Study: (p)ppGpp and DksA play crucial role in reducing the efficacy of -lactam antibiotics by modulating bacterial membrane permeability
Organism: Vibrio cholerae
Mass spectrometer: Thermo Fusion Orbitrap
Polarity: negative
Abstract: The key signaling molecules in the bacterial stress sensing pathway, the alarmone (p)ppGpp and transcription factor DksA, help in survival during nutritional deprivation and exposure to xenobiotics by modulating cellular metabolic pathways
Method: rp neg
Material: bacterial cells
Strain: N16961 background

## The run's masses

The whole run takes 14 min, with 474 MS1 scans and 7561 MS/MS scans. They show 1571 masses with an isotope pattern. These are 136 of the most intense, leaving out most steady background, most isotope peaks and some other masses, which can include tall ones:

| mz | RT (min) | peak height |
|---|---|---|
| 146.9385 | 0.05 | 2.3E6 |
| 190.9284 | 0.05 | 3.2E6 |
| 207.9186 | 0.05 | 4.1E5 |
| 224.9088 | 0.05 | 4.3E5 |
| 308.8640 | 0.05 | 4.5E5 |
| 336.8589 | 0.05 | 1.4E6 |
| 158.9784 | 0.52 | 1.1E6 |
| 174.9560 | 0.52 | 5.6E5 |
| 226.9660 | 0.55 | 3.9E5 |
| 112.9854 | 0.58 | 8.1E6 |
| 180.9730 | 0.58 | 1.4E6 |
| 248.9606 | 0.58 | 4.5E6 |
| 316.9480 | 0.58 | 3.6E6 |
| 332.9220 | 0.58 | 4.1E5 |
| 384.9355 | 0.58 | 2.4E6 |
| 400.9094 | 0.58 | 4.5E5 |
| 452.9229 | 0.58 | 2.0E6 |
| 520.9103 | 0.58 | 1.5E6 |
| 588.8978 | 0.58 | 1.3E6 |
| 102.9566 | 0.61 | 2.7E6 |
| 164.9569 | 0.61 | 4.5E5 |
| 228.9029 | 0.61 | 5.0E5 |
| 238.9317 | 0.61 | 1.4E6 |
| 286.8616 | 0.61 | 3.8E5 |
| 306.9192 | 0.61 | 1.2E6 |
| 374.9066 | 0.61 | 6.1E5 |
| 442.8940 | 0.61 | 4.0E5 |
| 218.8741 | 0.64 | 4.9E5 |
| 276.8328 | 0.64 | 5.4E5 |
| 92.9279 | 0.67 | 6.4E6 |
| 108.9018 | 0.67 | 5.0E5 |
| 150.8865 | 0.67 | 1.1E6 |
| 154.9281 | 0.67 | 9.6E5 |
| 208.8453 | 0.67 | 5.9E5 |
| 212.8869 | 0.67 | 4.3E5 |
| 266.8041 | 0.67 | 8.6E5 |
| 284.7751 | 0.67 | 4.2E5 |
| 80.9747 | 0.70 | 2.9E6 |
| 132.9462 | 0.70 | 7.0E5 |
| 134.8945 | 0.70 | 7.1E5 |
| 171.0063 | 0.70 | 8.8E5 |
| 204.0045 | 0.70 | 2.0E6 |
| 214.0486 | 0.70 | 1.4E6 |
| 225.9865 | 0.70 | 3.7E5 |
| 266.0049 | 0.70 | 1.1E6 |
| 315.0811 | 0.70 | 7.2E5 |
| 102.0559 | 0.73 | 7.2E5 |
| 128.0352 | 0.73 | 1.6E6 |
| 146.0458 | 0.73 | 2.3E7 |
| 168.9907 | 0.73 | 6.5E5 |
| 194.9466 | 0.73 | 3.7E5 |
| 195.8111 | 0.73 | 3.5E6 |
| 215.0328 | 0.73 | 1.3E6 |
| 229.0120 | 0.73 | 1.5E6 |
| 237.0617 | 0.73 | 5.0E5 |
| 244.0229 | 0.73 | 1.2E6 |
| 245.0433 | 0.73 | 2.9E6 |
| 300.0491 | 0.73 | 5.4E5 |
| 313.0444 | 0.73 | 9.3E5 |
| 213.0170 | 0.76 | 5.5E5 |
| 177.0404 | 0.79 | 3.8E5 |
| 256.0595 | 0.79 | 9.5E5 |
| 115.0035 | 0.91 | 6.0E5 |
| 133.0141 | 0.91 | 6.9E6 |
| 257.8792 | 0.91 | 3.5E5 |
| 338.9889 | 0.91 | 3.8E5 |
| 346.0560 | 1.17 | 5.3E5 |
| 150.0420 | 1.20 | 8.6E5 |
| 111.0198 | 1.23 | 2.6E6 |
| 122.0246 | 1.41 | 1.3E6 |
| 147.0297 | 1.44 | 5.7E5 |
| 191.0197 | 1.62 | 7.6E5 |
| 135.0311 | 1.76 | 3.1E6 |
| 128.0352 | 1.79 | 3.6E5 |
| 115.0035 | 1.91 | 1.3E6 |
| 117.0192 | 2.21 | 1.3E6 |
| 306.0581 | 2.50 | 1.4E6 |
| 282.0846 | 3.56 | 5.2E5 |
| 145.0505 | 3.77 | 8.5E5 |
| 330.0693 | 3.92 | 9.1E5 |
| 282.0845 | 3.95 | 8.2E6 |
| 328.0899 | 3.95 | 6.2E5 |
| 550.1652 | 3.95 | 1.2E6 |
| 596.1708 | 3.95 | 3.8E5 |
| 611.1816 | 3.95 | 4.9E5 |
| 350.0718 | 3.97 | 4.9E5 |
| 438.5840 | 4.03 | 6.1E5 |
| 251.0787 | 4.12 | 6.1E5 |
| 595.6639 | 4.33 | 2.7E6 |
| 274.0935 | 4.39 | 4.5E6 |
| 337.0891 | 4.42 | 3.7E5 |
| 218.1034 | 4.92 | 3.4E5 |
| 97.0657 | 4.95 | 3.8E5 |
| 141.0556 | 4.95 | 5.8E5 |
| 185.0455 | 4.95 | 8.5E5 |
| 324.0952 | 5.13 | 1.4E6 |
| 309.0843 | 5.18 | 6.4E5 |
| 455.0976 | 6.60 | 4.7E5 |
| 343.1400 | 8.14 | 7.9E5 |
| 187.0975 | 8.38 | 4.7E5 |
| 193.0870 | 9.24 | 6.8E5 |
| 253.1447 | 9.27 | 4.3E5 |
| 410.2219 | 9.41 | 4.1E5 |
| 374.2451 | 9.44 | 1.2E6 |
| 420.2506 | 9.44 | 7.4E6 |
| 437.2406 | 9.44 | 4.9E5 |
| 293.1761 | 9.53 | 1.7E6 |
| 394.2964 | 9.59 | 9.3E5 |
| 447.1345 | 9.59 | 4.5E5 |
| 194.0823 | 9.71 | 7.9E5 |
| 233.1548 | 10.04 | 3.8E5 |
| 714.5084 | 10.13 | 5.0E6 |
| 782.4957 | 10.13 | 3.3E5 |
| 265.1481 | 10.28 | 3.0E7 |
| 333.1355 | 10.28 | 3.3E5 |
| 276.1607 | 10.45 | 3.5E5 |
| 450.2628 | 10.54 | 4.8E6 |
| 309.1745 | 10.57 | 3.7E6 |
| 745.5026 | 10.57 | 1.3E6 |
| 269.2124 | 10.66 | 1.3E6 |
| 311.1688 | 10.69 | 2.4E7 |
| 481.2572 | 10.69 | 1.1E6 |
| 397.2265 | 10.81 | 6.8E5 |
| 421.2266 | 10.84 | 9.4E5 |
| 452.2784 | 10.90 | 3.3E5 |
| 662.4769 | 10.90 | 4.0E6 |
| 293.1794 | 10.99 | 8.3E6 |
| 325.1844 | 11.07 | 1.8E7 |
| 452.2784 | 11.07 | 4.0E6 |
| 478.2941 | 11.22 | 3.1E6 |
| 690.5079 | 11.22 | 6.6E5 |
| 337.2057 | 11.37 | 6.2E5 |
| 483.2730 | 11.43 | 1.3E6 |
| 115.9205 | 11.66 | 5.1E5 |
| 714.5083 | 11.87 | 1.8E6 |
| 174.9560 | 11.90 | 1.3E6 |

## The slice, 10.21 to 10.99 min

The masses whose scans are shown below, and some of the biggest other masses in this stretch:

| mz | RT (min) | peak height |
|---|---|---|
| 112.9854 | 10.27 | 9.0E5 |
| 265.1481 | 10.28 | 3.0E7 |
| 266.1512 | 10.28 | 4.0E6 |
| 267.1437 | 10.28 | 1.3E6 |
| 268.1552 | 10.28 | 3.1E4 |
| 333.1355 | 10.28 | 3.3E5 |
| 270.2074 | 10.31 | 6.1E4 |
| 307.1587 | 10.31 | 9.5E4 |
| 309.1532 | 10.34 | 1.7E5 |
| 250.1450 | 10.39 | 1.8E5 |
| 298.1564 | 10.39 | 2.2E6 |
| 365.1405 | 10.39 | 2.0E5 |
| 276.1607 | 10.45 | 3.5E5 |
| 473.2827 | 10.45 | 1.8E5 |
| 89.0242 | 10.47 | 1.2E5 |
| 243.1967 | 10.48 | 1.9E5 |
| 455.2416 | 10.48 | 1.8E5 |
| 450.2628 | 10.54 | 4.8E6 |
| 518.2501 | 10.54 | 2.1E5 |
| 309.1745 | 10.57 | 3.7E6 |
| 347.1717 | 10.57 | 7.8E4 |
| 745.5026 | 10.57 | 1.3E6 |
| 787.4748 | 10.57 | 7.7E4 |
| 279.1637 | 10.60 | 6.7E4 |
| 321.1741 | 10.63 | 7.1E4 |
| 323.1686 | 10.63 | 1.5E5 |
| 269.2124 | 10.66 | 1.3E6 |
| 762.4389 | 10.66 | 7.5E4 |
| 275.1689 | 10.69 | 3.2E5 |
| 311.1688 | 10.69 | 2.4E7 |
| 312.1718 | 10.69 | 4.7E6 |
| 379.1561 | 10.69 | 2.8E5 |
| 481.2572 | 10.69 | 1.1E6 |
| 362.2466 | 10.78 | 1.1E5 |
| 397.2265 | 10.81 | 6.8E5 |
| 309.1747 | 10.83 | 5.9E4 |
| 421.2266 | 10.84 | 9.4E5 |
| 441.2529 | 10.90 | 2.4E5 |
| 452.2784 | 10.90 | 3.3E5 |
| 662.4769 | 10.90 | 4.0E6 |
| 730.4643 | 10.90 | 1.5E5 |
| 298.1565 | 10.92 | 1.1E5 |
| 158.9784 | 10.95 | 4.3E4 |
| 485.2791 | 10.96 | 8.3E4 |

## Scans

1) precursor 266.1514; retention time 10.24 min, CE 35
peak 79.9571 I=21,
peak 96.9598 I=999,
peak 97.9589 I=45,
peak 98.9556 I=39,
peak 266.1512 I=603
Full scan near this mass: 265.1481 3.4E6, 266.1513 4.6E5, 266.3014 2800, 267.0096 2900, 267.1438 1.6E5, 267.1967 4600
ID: [M-H]- of C12H26O4S; probably Dodecyl sulfate, CCCCCCCCCCCCOS(=O)(=O)O or a near isomer. Likely class: Organic sulfuric acids and derivatives. The selected precursor is its M+1 isotope peak.

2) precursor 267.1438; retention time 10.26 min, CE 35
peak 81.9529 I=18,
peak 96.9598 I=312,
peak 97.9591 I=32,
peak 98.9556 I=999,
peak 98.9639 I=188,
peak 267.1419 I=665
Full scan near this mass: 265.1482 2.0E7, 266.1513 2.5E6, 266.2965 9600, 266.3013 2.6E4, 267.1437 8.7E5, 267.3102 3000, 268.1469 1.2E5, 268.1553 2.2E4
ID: Reads as inorganic or metal-containing ion.

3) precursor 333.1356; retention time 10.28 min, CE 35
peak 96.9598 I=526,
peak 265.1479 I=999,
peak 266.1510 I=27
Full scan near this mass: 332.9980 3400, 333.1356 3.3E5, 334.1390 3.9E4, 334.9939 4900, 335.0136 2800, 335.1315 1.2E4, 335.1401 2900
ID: [M-H+HCOONa]- of C12H26O4S; probably Dodecyl sulfate, CCCCCCCCCCCCOS(=O)(=O)O or a near isomer. Likely class: Organic sulfuric acids and derivatives. Another ion of the same compound would help confirm this.
Annotated peaks: 96.9598 HO4S-; 265.1479 C12H25O4S- (CHNaO2 lost)

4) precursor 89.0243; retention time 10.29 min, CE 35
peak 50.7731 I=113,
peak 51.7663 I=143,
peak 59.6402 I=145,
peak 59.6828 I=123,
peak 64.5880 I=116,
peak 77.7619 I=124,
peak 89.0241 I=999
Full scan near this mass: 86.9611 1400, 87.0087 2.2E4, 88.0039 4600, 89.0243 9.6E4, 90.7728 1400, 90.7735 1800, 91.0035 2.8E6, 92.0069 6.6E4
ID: The ion is C3H5O3-. May be an in-source fragment.

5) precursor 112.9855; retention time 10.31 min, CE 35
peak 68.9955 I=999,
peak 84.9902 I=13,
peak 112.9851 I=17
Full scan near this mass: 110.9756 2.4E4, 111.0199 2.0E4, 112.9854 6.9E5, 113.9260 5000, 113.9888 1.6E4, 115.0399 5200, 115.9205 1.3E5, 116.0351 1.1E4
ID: Likely Trifluoroacetic acid, O=C(O)C(F)(F)F (C2HF3O2, [M-H]-). Likely class: Carboxylic acids and derivatives.
Chance of each structure for C2HF3O2 [M-H]-: Trifluoroacetic acid, O=C(O)C(F)(F)F 81%; not listed 19%
Annotated peaks: 68.9955 CF3- (CO2 lost); 112.9851 C2F3O2- precursor

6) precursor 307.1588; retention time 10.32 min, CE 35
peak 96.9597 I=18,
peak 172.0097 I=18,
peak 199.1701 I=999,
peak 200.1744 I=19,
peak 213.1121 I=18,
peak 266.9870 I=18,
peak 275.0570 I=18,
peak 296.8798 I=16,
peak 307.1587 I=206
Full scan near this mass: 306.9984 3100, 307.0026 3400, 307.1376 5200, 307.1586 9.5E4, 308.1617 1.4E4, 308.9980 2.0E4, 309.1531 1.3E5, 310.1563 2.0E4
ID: Tentatively 2-dodecanoyloxyethanesulfonic acid, CCCCCCCCCCCC(=O)OCCS(=O)(=O)O or a related isomer (C14H28O5S, [M-H]-). Likely class: Fatty Acyls.
Annotated peaks: 199.1701 C12H23O2-; 307.1587 C14H27O5S- precursor

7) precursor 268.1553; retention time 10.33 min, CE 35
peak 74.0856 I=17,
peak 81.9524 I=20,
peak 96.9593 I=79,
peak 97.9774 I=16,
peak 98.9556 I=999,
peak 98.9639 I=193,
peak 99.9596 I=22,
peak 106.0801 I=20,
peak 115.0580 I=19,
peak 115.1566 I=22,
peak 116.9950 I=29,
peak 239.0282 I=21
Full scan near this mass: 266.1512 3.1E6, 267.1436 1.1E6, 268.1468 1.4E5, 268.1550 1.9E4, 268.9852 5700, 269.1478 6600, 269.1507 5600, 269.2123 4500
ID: Reads as inorganic or metal-containing ion. The spectrum may be mixed.

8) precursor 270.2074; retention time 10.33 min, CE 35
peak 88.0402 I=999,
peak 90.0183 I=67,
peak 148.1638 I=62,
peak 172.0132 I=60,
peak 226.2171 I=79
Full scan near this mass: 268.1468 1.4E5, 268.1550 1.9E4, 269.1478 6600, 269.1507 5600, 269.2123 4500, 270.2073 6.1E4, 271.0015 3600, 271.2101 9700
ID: Tentatively N-Dodecanoyl-N-methylglycine, CCCCCCCCCCCC(=O)N(C)CC(=O)O or a related isomer (C15H29NO3, [M-H]-). Likely class: Carboxylic acids and derivatives.
Chance of each structure for C15H29NO3 [M-H]-: N-Dodecanoyl-N-methylglycine, CCCCCCCCCCCC(=O)N(C)CC(=O)O 48%; 2-(dodecanoylamino)propanoic acid, CCCCCCCCCCCC(=O)NC(C)C(=O)O 10%; not listed 42%
Annotated peaks: 88.0402 C3H6NO2-; 226.2171 C14H28NO- (CO2 lost)

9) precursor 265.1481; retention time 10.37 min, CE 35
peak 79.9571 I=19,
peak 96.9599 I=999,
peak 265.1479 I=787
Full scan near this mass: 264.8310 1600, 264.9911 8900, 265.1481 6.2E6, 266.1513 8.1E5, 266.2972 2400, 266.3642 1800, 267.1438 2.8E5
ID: Comes out with scan 3, and together they fit one molecule, C12H26O4S, as [M-H+HCOONa]- there and [M-H]- here. [M-H]- of C12H26O4S: Dodecyl sulfate, CCCCCCCCCCCCOS(=O)(=O)O, or an isomer much like it. Likely class: Organic sulfuric acids and derivatives.
Annotated peaks: 96.9599 HO4S-; 265.1479 C12H25O4S- precursor

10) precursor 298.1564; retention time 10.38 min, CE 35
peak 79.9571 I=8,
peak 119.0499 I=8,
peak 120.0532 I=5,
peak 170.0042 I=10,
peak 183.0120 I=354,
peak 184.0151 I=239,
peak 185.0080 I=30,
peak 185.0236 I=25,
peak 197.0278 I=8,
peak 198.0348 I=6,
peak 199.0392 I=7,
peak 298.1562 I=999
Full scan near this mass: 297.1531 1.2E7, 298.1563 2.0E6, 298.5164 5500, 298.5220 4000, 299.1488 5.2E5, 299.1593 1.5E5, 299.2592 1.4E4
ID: Ion C16H25O3S-, likely [M-H]- of C16H26O3S; structure open. Likely class: Benzene and substituted derivatives. The selected precursor is its M+1 isotope peak.

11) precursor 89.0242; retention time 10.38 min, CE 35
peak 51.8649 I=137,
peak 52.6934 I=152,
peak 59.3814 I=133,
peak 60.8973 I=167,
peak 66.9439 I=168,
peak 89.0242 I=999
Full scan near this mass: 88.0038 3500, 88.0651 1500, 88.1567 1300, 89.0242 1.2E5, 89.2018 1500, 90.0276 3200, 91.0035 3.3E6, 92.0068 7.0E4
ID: Tentative composition C3H5O3-. May be an in-source fragment.

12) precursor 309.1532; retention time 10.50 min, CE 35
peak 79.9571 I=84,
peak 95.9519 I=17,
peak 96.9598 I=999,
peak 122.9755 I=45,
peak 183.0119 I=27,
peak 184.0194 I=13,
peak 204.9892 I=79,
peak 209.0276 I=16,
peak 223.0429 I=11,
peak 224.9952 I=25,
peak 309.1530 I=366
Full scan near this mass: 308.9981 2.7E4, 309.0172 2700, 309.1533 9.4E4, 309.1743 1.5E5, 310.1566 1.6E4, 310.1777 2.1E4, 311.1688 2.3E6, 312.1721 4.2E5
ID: Reads as copper adduct ion (CuC17H28N-). The spectrum may be mixed.

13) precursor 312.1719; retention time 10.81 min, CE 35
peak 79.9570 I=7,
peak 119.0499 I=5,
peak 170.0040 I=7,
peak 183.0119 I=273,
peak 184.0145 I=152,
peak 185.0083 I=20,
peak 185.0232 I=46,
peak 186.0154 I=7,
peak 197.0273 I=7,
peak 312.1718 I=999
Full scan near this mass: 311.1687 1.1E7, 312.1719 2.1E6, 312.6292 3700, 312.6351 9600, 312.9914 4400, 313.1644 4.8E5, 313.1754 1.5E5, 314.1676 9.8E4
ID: Ion C17H27O3S-, likely [M-H]- of C17H28O3S; structure open. Likely class: Benzene and substituted derivatives. The selected precursor is its M+1 isotope peak.

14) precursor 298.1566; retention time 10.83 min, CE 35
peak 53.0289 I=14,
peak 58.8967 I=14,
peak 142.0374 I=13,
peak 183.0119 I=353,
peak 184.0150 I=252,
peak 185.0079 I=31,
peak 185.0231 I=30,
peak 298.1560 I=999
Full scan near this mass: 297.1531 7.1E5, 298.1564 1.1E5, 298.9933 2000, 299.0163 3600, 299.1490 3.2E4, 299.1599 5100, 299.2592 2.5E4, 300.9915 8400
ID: Ion C16H25O3S-, likely [M-H]- of C16H26O3S; structure open. Likely class: Benzene and substituted derivatives. The selected precursor is its M+1 isotope peak.

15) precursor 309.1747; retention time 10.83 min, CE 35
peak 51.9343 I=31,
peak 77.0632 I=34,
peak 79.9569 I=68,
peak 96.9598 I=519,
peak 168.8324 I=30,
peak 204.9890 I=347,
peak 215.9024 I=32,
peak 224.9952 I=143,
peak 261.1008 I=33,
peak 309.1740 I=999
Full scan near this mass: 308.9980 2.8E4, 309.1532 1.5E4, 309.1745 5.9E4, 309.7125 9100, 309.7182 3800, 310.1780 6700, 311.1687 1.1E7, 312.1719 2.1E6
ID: Reads as magnesium adduct ion (MgC16H29O2S-).

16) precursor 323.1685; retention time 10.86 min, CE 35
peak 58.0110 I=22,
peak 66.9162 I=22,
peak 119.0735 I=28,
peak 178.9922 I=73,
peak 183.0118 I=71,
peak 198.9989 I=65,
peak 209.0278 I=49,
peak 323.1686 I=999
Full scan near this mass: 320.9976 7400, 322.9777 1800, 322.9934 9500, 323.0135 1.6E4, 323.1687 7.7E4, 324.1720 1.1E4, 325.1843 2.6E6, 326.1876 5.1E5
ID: Ion C18H27O3S-, likely [M-H]- of C18H28O3S; structure open.

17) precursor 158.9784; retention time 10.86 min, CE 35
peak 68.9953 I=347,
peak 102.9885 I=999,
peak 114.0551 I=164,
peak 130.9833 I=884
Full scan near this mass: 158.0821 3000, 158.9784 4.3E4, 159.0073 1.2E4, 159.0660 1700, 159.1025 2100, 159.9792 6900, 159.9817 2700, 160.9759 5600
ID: Reads as magnesium adduct ion (MgC3H3O6-). This scan alone may not settle the call.

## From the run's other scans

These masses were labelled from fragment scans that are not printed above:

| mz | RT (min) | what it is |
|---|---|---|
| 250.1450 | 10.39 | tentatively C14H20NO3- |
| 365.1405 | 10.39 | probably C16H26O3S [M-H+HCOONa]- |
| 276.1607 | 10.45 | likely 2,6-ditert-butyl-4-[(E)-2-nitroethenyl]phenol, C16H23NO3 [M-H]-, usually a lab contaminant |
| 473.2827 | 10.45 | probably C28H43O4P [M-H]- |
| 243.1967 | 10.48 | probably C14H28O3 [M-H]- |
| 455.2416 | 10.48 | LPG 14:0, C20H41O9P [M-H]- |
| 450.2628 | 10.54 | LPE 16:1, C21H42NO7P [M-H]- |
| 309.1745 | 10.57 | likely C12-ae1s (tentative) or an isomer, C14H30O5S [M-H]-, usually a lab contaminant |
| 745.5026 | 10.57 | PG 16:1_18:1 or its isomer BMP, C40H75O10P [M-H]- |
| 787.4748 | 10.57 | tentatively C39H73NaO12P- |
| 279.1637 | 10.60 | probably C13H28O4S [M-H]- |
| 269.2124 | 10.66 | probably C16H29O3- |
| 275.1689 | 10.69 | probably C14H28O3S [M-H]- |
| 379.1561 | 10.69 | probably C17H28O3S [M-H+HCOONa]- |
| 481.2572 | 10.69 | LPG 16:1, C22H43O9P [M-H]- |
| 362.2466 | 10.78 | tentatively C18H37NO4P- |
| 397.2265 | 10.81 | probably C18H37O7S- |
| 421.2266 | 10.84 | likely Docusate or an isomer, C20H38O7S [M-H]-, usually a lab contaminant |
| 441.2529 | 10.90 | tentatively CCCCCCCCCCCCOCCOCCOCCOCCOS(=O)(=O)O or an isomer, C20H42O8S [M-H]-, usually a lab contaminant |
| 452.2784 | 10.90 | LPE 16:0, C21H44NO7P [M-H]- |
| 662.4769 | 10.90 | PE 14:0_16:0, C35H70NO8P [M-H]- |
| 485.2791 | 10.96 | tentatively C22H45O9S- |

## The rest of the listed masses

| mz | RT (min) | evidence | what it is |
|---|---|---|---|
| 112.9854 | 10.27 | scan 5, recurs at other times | likely Trifluoroacetic acid, C2HF3O2 [M-H]-, usually a lab contaminant (perhaps background, or a peak's tail) |
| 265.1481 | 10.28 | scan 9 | Dodecyl sulfate or an isomer, C12H26O4S [M-H]-, usually a lab contaminant |
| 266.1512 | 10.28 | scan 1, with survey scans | probably an isotope peak of 265.1481 |
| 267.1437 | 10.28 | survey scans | probably an isotope peak of 265.1481 |
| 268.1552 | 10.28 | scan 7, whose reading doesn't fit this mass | not assigned |
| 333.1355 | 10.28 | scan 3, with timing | probably [M-H+HCOONa]- of the molecule that gives 265.1481 (Dodecyl sulfate or an isomer), usually a lab contaminant |
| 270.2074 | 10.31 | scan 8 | tentatively N-Dodecanoyl-N-methylglycine or an isomer, C15H29NO3 [M-H]-, usually a lab contaminant |
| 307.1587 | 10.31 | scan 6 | tentatively 2-dodecanoyloxyethanesulfonic acid or an isomer, C14H28O5S [M-H]-, usually a lab contaminant |
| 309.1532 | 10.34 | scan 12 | probably a copper adduct ion |
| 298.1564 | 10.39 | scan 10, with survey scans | probably an isotope peak of 297.1532 |
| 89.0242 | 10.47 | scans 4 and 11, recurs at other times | probably C3H5O3- (perhaps background, or a peak's tail) |
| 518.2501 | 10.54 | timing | probably [M-H+HCOONa]- of the molecule that gives 450.2628 (LPE 16:1) |
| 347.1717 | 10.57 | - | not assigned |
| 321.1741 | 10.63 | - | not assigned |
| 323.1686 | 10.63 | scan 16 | probably C18H28O3S [M-H]- |
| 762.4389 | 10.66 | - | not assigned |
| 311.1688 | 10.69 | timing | probably [M-H]- of the molecule that gives 379.1561 (C17H28O3S) |
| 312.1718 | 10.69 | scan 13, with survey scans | probably an isotope peak of 311.1688 |
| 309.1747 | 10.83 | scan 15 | probably a magnesium adduct ion |
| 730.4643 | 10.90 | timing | probably [M-H+HCOONa]- of the molecule that gives 662.4769 (PE 14:0_16:0) |
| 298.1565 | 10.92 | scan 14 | perhaps an isotope peak of C16H25O3S- |
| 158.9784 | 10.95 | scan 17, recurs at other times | probably a magnesium adduct ion (perhaps background, or a peak's tail) |

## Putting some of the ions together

- At 10.28 min, 2 masses probably come from one molecule, Dodecyl sulfate or an isomer (C12H26O4S), usually a lab contaminant: 265.1481 [M-H]- and 333.1355 [M-H+HCOONa]-.
- At 10.54 min, 2 masses probably come from one molecule, LPE 16:1 (C21H42NO7P): 450.2628 [M-H]- and 518.2501 [M-H+HCOONa]-.
- At 10.69 min, 2 masses probably come from one molecule, C17H28O3S: 379.1561 [M-H+HCOONa]- and 311.1688 [M-H]-.
- At 10.90 min, 2 masses probably come from one molecule, PE 14:0_16:0 (C35H70NO8P): 662.4769 [M-H]- and 730.4643 [M-H+HCOONa]-.